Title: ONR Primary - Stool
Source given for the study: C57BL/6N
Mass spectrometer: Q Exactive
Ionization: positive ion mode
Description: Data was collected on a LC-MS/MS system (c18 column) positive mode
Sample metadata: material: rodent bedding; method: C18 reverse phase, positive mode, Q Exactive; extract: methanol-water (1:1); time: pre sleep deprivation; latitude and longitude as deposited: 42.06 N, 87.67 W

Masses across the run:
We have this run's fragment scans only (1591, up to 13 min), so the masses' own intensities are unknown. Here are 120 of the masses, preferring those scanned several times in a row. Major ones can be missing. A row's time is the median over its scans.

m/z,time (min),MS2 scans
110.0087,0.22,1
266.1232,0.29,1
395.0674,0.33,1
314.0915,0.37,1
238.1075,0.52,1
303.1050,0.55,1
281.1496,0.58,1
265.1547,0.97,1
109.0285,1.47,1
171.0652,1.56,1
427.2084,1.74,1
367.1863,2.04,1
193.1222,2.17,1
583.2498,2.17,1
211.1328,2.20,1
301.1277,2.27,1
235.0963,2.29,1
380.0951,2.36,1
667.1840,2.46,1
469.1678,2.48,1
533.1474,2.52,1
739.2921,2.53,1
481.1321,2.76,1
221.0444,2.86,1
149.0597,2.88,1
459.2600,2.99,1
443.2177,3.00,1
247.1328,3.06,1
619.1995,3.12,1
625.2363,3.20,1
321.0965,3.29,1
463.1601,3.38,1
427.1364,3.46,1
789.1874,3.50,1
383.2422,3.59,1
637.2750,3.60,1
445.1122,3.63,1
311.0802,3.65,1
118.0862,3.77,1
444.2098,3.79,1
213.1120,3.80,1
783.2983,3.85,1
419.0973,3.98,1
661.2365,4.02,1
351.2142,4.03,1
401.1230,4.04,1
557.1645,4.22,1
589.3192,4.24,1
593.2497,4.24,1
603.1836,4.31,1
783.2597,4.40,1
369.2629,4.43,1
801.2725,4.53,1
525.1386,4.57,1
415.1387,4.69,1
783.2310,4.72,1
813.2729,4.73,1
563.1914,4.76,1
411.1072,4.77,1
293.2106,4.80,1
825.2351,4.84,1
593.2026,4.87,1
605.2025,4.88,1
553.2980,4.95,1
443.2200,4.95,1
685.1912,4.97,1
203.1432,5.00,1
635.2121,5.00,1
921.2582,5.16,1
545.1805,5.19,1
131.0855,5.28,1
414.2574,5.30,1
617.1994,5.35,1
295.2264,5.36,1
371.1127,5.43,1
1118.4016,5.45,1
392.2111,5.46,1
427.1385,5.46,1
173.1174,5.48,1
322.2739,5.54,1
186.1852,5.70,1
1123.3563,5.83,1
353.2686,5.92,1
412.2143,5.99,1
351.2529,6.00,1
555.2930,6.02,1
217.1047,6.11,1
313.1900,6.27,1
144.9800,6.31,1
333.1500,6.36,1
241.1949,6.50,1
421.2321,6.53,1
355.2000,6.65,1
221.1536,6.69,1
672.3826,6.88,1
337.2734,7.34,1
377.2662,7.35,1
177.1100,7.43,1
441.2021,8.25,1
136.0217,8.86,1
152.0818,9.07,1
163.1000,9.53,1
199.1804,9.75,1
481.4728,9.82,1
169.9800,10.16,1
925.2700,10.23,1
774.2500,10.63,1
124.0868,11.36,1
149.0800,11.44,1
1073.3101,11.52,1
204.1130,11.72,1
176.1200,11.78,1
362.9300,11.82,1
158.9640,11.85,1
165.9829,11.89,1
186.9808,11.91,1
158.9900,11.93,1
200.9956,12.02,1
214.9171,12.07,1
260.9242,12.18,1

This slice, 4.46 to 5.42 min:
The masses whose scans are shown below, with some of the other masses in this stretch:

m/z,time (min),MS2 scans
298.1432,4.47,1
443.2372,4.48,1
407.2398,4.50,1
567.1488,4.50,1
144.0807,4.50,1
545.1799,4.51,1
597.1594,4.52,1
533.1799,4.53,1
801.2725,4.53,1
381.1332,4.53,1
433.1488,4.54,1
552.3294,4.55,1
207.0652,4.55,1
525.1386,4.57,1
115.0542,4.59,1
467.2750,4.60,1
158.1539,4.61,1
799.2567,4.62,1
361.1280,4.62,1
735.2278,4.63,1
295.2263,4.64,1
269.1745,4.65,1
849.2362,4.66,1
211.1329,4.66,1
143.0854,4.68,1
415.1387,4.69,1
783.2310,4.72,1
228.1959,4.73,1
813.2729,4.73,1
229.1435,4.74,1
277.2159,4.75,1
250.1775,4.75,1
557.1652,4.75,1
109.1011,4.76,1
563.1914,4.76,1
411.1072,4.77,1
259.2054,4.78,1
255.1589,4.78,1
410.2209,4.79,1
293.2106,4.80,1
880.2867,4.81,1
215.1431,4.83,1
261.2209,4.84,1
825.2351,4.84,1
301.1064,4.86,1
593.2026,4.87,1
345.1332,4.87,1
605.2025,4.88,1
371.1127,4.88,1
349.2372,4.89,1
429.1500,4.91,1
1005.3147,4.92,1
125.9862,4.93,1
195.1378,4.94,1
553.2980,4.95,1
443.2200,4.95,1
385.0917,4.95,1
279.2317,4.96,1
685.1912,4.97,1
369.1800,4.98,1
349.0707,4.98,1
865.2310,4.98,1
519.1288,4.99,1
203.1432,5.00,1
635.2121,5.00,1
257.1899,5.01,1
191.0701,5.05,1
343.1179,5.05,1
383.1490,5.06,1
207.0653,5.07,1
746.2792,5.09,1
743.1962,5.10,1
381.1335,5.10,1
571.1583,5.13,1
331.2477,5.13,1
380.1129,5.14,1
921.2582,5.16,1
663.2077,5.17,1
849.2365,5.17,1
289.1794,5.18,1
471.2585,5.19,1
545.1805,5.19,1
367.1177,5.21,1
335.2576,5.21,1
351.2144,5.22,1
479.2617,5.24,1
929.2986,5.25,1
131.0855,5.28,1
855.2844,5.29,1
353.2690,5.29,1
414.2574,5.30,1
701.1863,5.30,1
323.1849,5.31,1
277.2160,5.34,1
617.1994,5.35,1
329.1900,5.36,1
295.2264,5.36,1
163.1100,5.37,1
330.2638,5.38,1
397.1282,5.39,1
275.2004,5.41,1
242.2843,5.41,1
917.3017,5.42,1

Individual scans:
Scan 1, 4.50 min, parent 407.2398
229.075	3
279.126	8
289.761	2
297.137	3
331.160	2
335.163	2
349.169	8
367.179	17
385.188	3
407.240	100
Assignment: Tentative composition C21H36NaO6+. This scan alone may not settle the call.

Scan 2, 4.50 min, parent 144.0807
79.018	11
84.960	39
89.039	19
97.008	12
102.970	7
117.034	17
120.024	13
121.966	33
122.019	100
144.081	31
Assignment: Tentative composition C10H10N+. This spectrum alone may not be enough to confirm it. Some main peaks are unassigned, so the spectrum may be mixed.

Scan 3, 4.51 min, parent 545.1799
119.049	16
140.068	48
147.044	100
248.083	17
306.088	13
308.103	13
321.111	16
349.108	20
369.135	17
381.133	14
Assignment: Tentative composition C31H29O9+. This scan alone may not settle the call. Confidence 0.87.
Fragment ions:
  119.049 = C8H7O+
  147.044 = C9H7O2+
  248.083 = C17H12O2+•
  306.088 = C19H14O4+•
  308.103 = C19H16O4+•
  321.111 = C20H17O4+
  349.108 = C21H17O5+ (loss of C10H12O4)
  369.135 = C21H21O6+ (loss of C10H8O3)
  381.133 = C22H21O6+ (loss of C9H8O3)

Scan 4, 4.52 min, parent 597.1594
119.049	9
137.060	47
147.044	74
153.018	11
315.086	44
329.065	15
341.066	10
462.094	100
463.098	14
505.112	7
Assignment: C30H29O13+; most likely C30H28O13 as [M+H]+. No structure assigned. Confidence 0.85.
Fragment ions:
  119.049 = C8H7O+
  137.060 = C8H9O2+
  147.044 = C9H7O2+
  153.018 = C7H5O4+
  315.086 = C17H15O6+
  329.065 = C17H13O7+
  341.066 = C18H13O7+
  462.094 = C25H18O9+•
  505.112 = C27H21O10+ (loss of C3H8O3)

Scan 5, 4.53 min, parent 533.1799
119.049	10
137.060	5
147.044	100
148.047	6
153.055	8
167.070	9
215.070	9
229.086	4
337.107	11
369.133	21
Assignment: C30H29O9+; most likely C30H28O9 as [M+H]+. No structure assigned. Confidence 0.78.
Fragment ions:
  119.049 = C8H7O+
  137.060 = C8H9O2+
  147.044 = C9H7O2+
  153.055 = C8H9O3+
  167.070 = C9H11O3+
  215.070 = C13H11O3+
  229.086 = C14H13O3+
  337.107 = C20H17O5+ (loss of C10H12O4)
  369.133 = C21H21O6+ (loss of C9H8O3)

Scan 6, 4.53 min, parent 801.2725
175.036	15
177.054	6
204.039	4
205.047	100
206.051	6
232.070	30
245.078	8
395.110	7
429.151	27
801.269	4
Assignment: Tentative composition C41H46NaO15+. Confidence 0.65.
Fragment ions:
  175.036 = C8H8NaO3+
  177.054 = C10H9O3+
  205.047 = C9H10NaO4+
  232.070 = C11H13NaO4+•
  245.078 = C12H14NaO4+
  395.110 = C20H20NaO7+
  429.151 = C21H26NaO8+
  801.269 = precursor

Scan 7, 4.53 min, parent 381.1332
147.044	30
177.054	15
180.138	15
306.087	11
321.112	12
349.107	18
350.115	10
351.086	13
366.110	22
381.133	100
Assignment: Neutral losses: CH4O to 349.107, C2H4O2 to 321.112. Formula candidates: C14H25N2O8S+ 0.14. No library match.

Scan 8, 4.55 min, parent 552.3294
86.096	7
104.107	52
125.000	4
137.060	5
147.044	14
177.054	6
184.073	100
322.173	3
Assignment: A weak lead: LPC 18:2;O2, C26H50NO9P, [M+H]+. Confidence 0.90.
Fragment ions:
  86.096 = C5H12N+
  104.107 = C5H14NO+
  125.000 = C2H6O4P+
  137.060 = C8H9O2+
  147.044 = C9H7O2+
  177.054 = C10H9O3+
  184.073 = C5H15NO4P+

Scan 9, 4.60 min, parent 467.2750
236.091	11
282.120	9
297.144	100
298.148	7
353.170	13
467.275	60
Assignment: Formula candidates: C24H39N2O7+ 0.44. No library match.

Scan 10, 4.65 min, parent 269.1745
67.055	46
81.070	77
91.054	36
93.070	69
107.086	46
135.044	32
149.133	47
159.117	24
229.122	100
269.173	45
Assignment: Ion formula C15H25O4+; adduct and structure open. Confidence 1.00.
Fragment ions:
  67.055 = C5H7+
  81.070 = C6H9+ (loss of C9H16O4)
  91.054 = C7H7+ (loss of C8H18O4)
  93.070 = C7H9+ (loss of C8H16O4)
  107.086 = C8H11+ (loss of C7H14O4)
  135.044 = C8H7O2+
  149.133 = C11H17+ (loss of C4H8O4)
  159.117 = C12H15+
  269.173 = precursor

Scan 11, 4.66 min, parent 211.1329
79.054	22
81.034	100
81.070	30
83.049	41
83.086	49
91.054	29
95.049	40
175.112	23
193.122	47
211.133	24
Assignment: Ion formula C12H19O3+; adduct and structure open. Confidence 1.00.
Possible structures for C12H18O3 [M+H]+ (probability):
  2-furan-octanoic acid, O=C(O)CCCCCCCc1ccco1, p=47%
  not listed, p=53%
Fragment ions:
  79.054 = C6H7+ (loss of C6H12O3)
  81.034 = C5H5O+ (loss of C7H14O2)
  81.070 = C6H9+ (loss of C6H10O3)
  83.049 = C5H7O+ (loss of C7H12O2)
  83.086 = C6H11+ (loss of C6H8O3)
  91.054 = C7H7+ (loss of C5H12O3)
  95.049 = C6H7O+ (loss of C6H12O2)
  175.112 = C12H15O+ (loss of 2 H2O)
  193.122 = C12H17O2+ (loss of H2O)
  211.133 = precursor

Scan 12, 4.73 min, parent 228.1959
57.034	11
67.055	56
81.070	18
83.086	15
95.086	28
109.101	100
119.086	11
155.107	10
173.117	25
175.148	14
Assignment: Ion formula C13H26NO2+; adduct and structure open. Confidence 1.00.
Fragment ions:
  57.034 = C3H5O+ (loss of C10H21NO)
  67.055 = C5H7+ (loss of C8H19NO2)
  81.070 = C6H9+ (loss of C7H17NO2)
  83.086 = C6H11+ (loss of C7H15NO2)
  95.086 = C7H11+ (loss of C6H15NO2)
  109.101 = C8H13+ (loss of C5H13NO2)
  119.086 = C9H11+
  155.107 = C9H15O2+ (loss of C4H11N)
  175.148 = C13H19+ (loss of 2 H2O + NH3)

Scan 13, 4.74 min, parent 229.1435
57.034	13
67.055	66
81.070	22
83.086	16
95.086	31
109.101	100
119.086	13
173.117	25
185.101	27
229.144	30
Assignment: C12H21O4+; most likely C12H20O4 as [M+H]+. No structure assigned. Confidence 0.92.
Fragment ions:
  57.034 = C3H5O+ (loss of C9H16O3)
  67.055 = C5H7+ (loss of C7H14O4)
  81.070 = C6H9+ (loss of C6H12O4)
  83.086 = C6H11+ (loss of C6H10O4)
  95.086 = C7H11+ (loss of C5H10O4)
  109.101 = C8H13+ (loss of C4H8O4)
  119.086 = C9H11+
  173.117 = C9H17O3+ (loss of C3H4O)
  229.144 = precursor

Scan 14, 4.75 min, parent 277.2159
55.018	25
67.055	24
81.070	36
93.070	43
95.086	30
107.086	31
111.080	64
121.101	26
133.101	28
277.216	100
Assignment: Ion formula C18H29O2+; adduct and structure open. Confidence 1.00.
Fragment ions:
  55.018 = C3H3O+
  67.055 = C5H7+
  81.070 = C6H9+ (loss of C12H20O2)
  93.070 = C7H9+ (loss of C11H20O2)
  95.086 = C7H11+ (loss of C11H18O2)
  107.086 = C8H11+ (loss of C10H18O2)
  111.080 = C7H11O+ (loss of C11H18O)
  121.101 = C9H13+ (loss of C9H16O2)
  133.101 = C10H13+ (loss of C8H16O2)
  277.216 = precursor

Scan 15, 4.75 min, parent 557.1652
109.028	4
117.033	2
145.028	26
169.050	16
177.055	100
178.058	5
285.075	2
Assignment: Ion formula C28H29O12+; adduct and structure open. Confidence 0.91. Class: Cinnamic acids and derivatives.
Fragment ions:
  109.028 = C6H5O2+
  145.028 = C9H5O2+
  169.050 = C8H9O4+
  177.055 = C10H9O3+

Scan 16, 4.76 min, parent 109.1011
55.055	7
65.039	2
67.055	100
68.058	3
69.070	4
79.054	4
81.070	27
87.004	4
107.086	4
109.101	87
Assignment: Ion formula C8H13+; adduct and structure open. Confidence 1.00.
Fragment ions:
  55.055 = C4H7+ (loss of C4H6)
  67.055 = C5H7+ (loss of C3H6)
  69.070 = C5H9+ (loss of C3H4)
  79.054 = C6H7+ (loss of C2H6)
  81.070 = C6H9+ (loss of C2H4)
  109.101 = precursor

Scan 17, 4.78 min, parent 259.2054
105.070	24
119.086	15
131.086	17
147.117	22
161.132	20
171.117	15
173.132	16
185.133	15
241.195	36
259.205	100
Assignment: Ion formula C18H27O+; adduct and structure open. Confidence 1.00. Class: Fatty Acyls.
Fragment ions:
  105.070 = C8H9+ (loss of C10H18O)
  119.086 = C9H11+ (loss of C9H16O)
  131.086 = C10H11+ (loss of C8H16O)
  147.117 = C11H15+ (loss of C7H12O)
  161.132 = C12H17+ (loss of C6H10O)
  171.117 = C13H15+ (loss of C5H12O)
  173.132 = C13H17+ (loss of C5H10O)
  185.133 = C14H17+ (loss of C4H10O)
  241.195 = C18H25+ (loss of H2O)
  259.205 = precursor

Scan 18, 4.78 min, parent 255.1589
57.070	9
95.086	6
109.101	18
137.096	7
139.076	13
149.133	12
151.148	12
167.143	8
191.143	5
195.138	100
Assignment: C14H23O4+; most likely C14H22O4 as [M+H]+. No structure assigned. Confidence 0.91.
Fragment ions:
  57.070 = C4H9+ (loss of C10H14O4)
  95.086 = C7H11+ (loss of C7H12O4)
  109.101 = C8H13+ (loss of C6H10O4)
  137.096 = C9H13O+ (loss of C5H10O3)
  139.076 = C8H11O2+ (loss of C6H12O2)
  149.133 = C11H17+ (loss of C3H6O4)
  151.148 = C11H19+ (loss of C3H4O4)
  167.143 = C11H19O+ (loss of C3H4O3)
  191.143 = C13H19O+ (loss of CH2O2 + H2O)
  195.138 = C12H19O2+ (loss of C2H4O2)

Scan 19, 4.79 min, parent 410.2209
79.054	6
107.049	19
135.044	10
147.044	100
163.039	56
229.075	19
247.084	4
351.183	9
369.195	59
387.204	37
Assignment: Small ions: 107.049 C7H7O+, 79.054 C6H7+. Formula candidates: C18H36NO7S+ 0.31. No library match.

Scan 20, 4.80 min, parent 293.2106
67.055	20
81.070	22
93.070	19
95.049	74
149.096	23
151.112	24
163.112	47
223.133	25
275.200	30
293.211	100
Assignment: Ion formula C18H29O3+; adduct and structure open. Confidence 1.00.
Fragment ions:
  67.055 = C5H7+
  81.070 = C6H9+
  93.070 = C7H9+
  95.049 = C6H7O+ (loss of C12H22O2)
  149.096 = C10H13O+ (loss of C8H16O2)
  151.112 = C10H15O+ (loss of C8H14O2)
  163.112 = C11H15O+ (loss of C7H14O2)
  223.133 = C13H19O3+ (loss of C5H10)
  275.200 = C18H27O2+ (loss of H2O)
  293.211 = precursor

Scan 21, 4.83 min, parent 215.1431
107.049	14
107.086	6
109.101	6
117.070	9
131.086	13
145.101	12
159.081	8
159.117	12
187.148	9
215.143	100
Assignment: Ion formula C15H19O+; adduct and structure open. Confidence 1.00.
Fragment ions:
  107.049 = C7H7O+ (loss of C8H12)
  107.086 = C8H11+ (loss of C7H8O)
  109.101 = C8H13+ (loss of C7H6O)
  117.070 = C9H9+ (loss of C6H10O)
  131.086 = C10H11+ (loss of C5H8O)
  145.101 = C11H13+ (loss of C4H6O)
  159.081 = C11H11O+ (loss of C4H8)
  159.117 = C12H15+ (loss of C3H4O)
  187.148 = C14H19+ (loss of CO)
  215.143 = precursor

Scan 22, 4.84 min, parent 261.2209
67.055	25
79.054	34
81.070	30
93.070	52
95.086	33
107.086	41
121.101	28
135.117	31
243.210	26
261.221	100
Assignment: Ion formula C18H29O+; adduct and structure open. Confidence 1.00.
Fragment ions:
  67.055 = C5H7+ (loss of C13H22O)
  79.054 = C6H7+ (loss of C12H22O)
  81.070 = C6H9+ (loss of C12H20O)
  93.070 = C7H9+ (loss of C11H20O)
  95.086 = C7H11+ (loss of C11H18O)
  107.086 = C8H11+ (loss of C10H18O)
  121.101 = C9H13+ (loss of C9H16O)
  135.117 = C10H15+ (loss of C8H14O)
  243.210 = C18H27+ (loss of H2O)
  261.221 = precursor

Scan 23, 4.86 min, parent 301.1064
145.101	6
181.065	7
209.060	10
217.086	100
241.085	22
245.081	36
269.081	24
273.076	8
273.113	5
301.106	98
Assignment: Tentatively Cc1cc(O)c(C)c2c1Oc1c(C)c(O)cc(C)c1C(=O)O2 or a related isomer (C17H16O5, [M+H]+). Confidence 0.62. Class: Depsides and depsidones.
Possible structures for C17H16O5 [M+H]+ (probability):
  Cc1cc(O)c(C)c2c1Oc1c(C)c(O)cc(C)c1C(=O)O2, p=21%
  not listed, p=79%
Fragment ions:
  145.101 = C11H13+ (loss of C6H4O5)
  181.065 = C13H9O+ (loss of C4H8O4)
  209.060 = C14H9O2+ (loss of C3H8O3)
  217.086 = C13H13O3+ (loss of C4H4O2)
  245.081 = C14H13O4+ (loss of C3H4O)
  269.081 = C16H13O4+ (loss of CH4O)
  273.076 = C15H13O5+ (loss of C2H4)
  273.113 = C16H17O4+ (loss of CO)
  301.106 = precursor

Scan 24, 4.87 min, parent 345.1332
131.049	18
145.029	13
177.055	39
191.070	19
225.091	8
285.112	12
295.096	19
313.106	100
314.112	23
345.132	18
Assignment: C19H21O6+; most likely C19H20O6 as [M+H]+. No structure assigned. Confidence 0.82.
Fragment ions:
  131.049 = C9H7O+
  145.029 = C9H5O2+
  177.055 = C10H9O3+ (loss of C9H12O3)
  191.070 = C11H11O3+ (loss of C8H10O3)
  225.091 = C15H13O2+ (loss of C4H8O4)
  285.112 = C17H17O4+ (loss of C2H4O2)
  295.096 = C18H15O4+
  313.106 = C18H17O5+ (loss of CH4O)
  345.132 = precursor

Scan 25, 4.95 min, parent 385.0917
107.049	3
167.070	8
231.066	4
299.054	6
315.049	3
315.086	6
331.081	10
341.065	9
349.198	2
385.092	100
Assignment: Tentative composition C20H17O8+. Confidence 0.77.
Possible structures for C20H16O8 [M+H]+ (probability):
  COc1cc(O)c2c(=O)c3c(OC)cc4c(c3oc2c1OC)C1C=COC1O4, p=11%
  not listed, p=89%
Fragment ions:
  107.049 = C7H7O+
  167.070 = C9H11O3+
  231.066 = C13H11O4+ (loss of C7H6O4)
  299.054 = C16H11O6+ (loss of C4H6O2)
  315.049 = C16H11O7+ (loss of C4H6O)
  315.086 = C17H15O6+ (loss of C3H2O2)
  331.081 = C17H15O7+ (loss of C3H2O)
  341.065 = C18H13O7+ (loss of C2H4O)
  385.092 = precursor

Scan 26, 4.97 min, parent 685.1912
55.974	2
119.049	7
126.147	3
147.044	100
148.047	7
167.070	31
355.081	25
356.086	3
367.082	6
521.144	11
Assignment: Ion formula C37H33O13+; adduct and structure open. Confidence 0.96.
Fragment ions:
  119.049 = C8H7O+
  147.044 = C9H7O2+
  167.070 = C9H11O3+
  355.081 = C19H15O7+
  367.082 = C20H15O7+
  521.144 = C28H25O10+ (loss of C9H8O3)

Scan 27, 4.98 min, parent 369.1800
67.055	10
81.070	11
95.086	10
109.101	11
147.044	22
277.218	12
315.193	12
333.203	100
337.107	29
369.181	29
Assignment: Neutral losses: HCl to 333.203. Small ions: 109.101 C8H13+, 95.086 C7H11+, 81.070 C6H9+, 67.055 C5H7+. No confident formula. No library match.

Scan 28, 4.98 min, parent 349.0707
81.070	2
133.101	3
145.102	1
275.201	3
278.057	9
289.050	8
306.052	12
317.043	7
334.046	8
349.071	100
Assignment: Tentative composition C20H13O6+. Confidence 0.70.
Fragment ions:
  278.057 = C17H10O4+•
  306.052 = C18H10O5+•
  334.046 = C19H10O6+•
  349.071 = precursor

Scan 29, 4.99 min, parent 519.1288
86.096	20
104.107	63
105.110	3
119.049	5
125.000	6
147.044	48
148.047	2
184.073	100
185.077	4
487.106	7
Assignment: Small ions: 104.107 C5H14NO+, 86.096 C5H12N+. No confident formula. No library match.

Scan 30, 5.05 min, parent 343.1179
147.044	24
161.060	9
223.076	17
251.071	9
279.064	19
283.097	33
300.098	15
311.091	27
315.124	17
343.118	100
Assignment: Ion formula C19H19O6+; adduct and structure open. Confidence 0.99.
Possible structures (probability):
  COc1cc(C2Oc3c(OC)cc(C=O)cc3C2CO)cc(OC)c1O as [M+H-H2O]+, p=12%
  COc1cc(-c2oc3c(OC)cc(C=O)cc3c2C)cc(OC)c1O as [M+H]+ (in silico), p=5%
  not listed, p=83%
Fragment ions:
  147.044 = C9H7O2+ (loss of C10H12O4)
  161.060 = C10H9O2+ (loss of C9H10O4)
  223.076 = C15H11O2+ (loss of C4H8O4)
  251.071 = C16H11O3+ (loss of C3H8O3)
  279.064 = C17H11O4+
  283.097 = C17H15O4+ (loss of C2H4O2)
  300.098 = C17H16O5+•
  311.091 = C18H15O5+ (loss of CH4O)
  315.124 = C18H19O5+ (loss of CO)
  343.118 = precursor

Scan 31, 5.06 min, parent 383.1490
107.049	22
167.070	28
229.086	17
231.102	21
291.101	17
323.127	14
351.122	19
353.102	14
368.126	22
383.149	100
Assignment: Ion formula C22H23O6+; adduct and structure open. Confidence 0.99.
Fragment ions:
  107.049 = C7H7O+
  167.070 = C9H11O3+
  229.086 = C14H13O3+ (loss of C8H10O3)
  231.102 = C14H15O3+ (loss of C8H8O3)
  291.101 = C19H15O3+ (loss of C3H8O3)
  323.127 = C20H19O4+ (loss of C2H4O2)
  351.122 = C21H19O5+ (loss of CH4O)
  353.102 = C20H17O6+ (loss of C2H6)
  368.126 = C21H20O6+•
  383.149 = precursor

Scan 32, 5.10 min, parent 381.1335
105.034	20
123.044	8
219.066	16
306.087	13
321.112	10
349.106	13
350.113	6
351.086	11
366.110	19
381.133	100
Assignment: Ion formula C22H21O6+; adduct and structure open. Confidence 0.99.
Fragment ions:
  105.034 = C7H5O+
  123.044 = C7H7O2+
  219.066 = C12H11O4+ (loss of C10H10O2)
  306.087 = C19H14O4+•
  321.112 = C20H17O4+ (loss of C2H4O2)
  349.106 = C21H17O5+ (loss of CH4O)
  351.086 = C20H15O6+ (loss of C2H6)
  366.110 = C21H18O6+•
  381.133 = precursor

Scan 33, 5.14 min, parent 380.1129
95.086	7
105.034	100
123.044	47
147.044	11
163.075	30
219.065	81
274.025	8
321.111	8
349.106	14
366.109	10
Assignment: Small ions: 123.044 C7H7O2+, 95.086 C7H11+. Formula candidates: C13H22N3O8S+ 0.15. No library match.

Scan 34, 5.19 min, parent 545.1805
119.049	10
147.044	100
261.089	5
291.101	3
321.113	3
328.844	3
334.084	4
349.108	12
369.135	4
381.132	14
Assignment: Ion formula C31H29O9+; adduct and structure open. Confidence 0.92.
Fragment ions:
  119.049 = C8H7O+
  147.044 = C9H7O2+
  349.108 = C21H17O5+ (loss of C10H12O4)
  369.135 = C21H21O6+ (loss of C10H8O3)
  381.132 = C22H21O6+ (loss of C9H8O3)

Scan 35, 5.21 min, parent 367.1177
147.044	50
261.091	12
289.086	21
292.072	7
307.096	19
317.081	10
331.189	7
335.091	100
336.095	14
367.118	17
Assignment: Ion formula C21H19O6+; adduct and structure open. Confidence 0.99.
Fragment ions:
  147.044 = C9H7O2+
  261.091 = C18H13O2+ (loss of C3H6O4)
  289.086 = C19H13O3+ (loss of C2H6O3)
  307.096 = C19H15O4+ (loss of C2H4O2)
  317.081 = C20H13O4+
  335.091 = C20H15O5+ (loss of CH4O)
  367.118 = precursor

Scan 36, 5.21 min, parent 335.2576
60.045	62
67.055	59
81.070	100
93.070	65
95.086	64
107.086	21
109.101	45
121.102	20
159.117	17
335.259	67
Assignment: A weak lead: MG 18:3, C21H36O4, [M+H-H2O]+. Confidence 0.64.
Fragment ions:
  67.055 = C5H7+
  81.070 = C6H9+
  93.070 = C7H9+
  95.086 = C7H11+
  107.086 = C8H11+
  109.101 = C8H13+
  121.102 = C9H13+
  159.117 = C12H15+ (loss of C9H20O3)
  335.259 = precursor

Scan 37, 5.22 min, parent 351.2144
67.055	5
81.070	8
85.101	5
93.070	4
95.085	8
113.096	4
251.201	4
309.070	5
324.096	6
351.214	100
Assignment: Ion formula C18H32NaO5+; adduct and structure open. This ion alone may not settle the call. Confidence 0.92.
Fragment ions:
  67.055 = C5H7+
  81.070 = C6H9+
  85.101 = C6H13+
  93.070 = C7H9+
  95.085 = C7H11+
  113.096 = C7H13O+
  251.201 = C16H27O2+ (loss of C2H5NaO3)
  351.214 = precursor

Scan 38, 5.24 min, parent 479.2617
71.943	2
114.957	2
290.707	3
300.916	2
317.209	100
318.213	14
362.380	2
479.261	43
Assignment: Tentative composition C24H40NaO8+. Confidence 0.84.
Fragment ions:
  317.209 = C18H30NaO3+ (loss of C6H10O5)
  479.261 = precursor

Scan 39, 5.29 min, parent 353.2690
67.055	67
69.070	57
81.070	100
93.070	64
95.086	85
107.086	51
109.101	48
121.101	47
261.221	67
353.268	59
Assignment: Comes out with scan 36, and together they fit one molecule, C21H36O4, as [M+H-H2O]+ there and [M+H]+ here. [M+H]+ of MG 18:3, C21H36O4. Confidence 0.93.
Fragment ions:
  67.055 = C5H7+
  69.070 = C5H9+
  81.070 = C6H9+
  93.070 = C7H9+
  95.086 = C7H11+
  107.086 = C8H11+
  109.101 = C8H13+
  121.101 = C9H13+
  261.221 = C18H29O+ (loss of C3H8O3)
  353.268 = precursor

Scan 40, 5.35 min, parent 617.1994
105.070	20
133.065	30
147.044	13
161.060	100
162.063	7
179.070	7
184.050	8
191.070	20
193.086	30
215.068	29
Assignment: Small ions: 105.070 C8H9+. Formula candidates: C32H34NaO11+ 0.23. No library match.

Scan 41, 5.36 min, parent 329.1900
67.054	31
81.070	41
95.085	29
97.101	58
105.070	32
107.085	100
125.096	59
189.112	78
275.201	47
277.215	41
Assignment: Small ions: 125.096 C8H13O+, 107.085 C8H11+, 105.070 C8H9+, 97.101 C7H13+, 95.085 C7H11+, 81.070 C6H9+, 67.054 C5H7+. No confident formula. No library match.

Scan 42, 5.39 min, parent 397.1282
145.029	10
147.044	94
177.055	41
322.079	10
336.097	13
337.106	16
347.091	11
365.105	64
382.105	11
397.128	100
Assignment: Ion formula C22H21O7+; adduct and structure open. Confidence 0.95.
Fragment ions:
  145.029 = C9H5O2+
  147.044 = C9H7O2+
  177.055 = C10H9O3+
  337.106 = C20H17O5+ (loss of C2H4O2)
  347.091 = C21H15O5+
  382.105 = C21H18O7+•
  397.128 = precursor

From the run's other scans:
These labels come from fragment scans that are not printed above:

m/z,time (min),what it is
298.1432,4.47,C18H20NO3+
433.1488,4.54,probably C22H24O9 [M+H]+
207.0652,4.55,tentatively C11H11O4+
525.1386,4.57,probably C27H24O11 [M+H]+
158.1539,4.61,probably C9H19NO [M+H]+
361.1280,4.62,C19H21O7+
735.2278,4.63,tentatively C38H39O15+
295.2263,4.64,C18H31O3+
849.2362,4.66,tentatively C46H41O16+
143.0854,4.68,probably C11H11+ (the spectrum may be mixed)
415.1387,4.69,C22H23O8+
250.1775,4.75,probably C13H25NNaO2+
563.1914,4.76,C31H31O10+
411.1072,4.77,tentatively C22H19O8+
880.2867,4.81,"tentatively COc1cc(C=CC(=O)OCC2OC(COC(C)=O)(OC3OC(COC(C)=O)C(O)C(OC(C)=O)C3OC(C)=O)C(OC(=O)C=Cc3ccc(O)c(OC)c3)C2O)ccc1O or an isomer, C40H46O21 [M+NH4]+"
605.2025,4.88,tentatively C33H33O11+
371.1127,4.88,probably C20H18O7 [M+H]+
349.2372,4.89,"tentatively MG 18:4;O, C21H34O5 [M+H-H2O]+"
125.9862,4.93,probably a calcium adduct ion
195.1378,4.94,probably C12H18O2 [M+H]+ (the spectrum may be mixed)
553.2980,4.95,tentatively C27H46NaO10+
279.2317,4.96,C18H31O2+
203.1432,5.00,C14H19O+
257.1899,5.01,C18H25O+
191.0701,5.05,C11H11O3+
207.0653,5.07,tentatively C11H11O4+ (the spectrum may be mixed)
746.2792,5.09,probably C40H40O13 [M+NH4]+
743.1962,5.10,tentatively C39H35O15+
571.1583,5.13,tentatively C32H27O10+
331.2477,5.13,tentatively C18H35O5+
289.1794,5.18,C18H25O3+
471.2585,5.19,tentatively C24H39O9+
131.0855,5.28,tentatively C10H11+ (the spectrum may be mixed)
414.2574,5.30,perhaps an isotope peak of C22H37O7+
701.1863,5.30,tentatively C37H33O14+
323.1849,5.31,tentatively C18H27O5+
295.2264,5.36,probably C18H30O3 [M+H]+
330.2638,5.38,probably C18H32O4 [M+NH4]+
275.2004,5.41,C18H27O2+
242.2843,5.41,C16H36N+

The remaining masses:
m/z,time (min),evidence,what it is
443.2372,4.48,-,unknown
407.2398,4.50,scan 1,tentatively C21H36NaO6+
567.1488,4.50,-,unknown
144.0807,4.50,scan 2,tentatively C10H10N+ (the spectrum may be mixed)
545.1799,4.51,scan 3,tentatively C31H29O9+
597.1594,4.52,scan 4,probably C30H28O13 [M+H]+
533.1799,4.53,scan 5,probably C30H28O9 [M+H]+
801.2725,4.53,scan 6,tentatively C41H46NaO15+
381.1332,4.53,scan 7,unknown
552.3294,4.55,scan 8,"tentatively LPC 18:2;O2, C26H50NO9P [M+H]+"
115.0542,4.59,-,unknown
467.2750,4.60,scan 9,unknown
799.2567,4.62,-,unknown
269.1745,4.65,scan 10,C15H25O4+
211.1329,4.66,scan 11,C12H19O3+
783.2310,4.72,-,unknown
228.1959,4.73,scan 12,C13H26NO2+
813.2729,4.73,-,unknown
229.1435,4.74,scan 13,probably C12H20O4 [M+H]+
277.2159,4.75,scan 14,C18H29O2+
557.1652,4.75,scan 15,C28H29O12+
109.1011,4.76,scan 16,C8H13+
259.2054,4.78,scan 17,C18H27O+
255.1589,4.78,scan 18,probably C14H22O4 [M+H]+
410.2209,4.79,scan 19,unknown
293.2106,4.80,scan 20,C18H29O3+
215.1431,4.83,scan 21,C15H19O+
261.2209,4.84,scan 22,C18H29O+
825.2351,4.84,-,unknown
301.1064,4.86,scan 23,"tentatively Cc1cc(O)c(C)c2c1Oc1c(C)c(O)cc(C)c1C(=O)O2 or an isomer, C17H16O5 [M+H]+"
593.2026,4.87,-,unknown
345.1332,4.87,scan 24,probably C19H20O6 [M+H]+
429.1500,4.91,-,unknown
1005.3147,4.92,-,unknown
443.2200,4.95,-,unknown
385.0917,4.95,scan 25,tentatively C20H17O8+
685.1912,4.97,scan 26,C37H33O13+
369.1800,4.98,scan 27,unknown
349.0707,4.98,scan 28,tentatively C20H13O6+
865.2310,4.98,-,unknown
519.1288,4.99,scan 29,unknown
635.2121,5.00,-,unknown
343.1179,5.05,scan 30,C19H19O6+
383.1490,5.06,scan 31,C22H23O6+
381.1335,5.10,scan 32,C22H21O6+
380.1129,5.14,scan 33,unknown
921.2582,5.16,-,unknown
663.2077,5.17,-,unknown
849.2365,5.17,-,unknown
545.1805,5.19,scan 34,C31H29O9+
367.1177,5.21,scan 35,C21H19O6+
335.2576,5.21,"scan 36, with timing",probably [M+H-H2O]+ of the molecule that gives 353.2690 (MG 18:3)
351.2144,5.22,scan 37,probably C18H32NaO5+
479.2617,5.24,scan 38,tentatively C24H40NaO8+
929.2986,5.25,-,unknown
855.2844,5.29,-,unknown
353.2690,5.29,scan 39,"MG 18:3, C21H36O4 [M+H]+"
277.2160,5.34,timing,probably [M+H-H2O]+ of the molecule that gives 295.2264 (C18H30O3)
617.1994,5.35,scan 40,unknown
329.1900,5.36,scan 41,unknown
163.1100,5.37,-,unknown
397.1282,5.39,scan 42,C22H21O7+
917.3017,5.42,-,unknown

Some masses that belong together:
- At 5.29 min, 2 masses probably come from one molecule, MG 18:3 (C21H36O4): 353.2690 [M+H]+ and 335.2576 [M+H-H2O]+.
- At 5.36 min, 2 masses probably come from one molecule, C18H30O3: 295.2264 [M+H]+ and 277.2160 [M+H-H2O]+.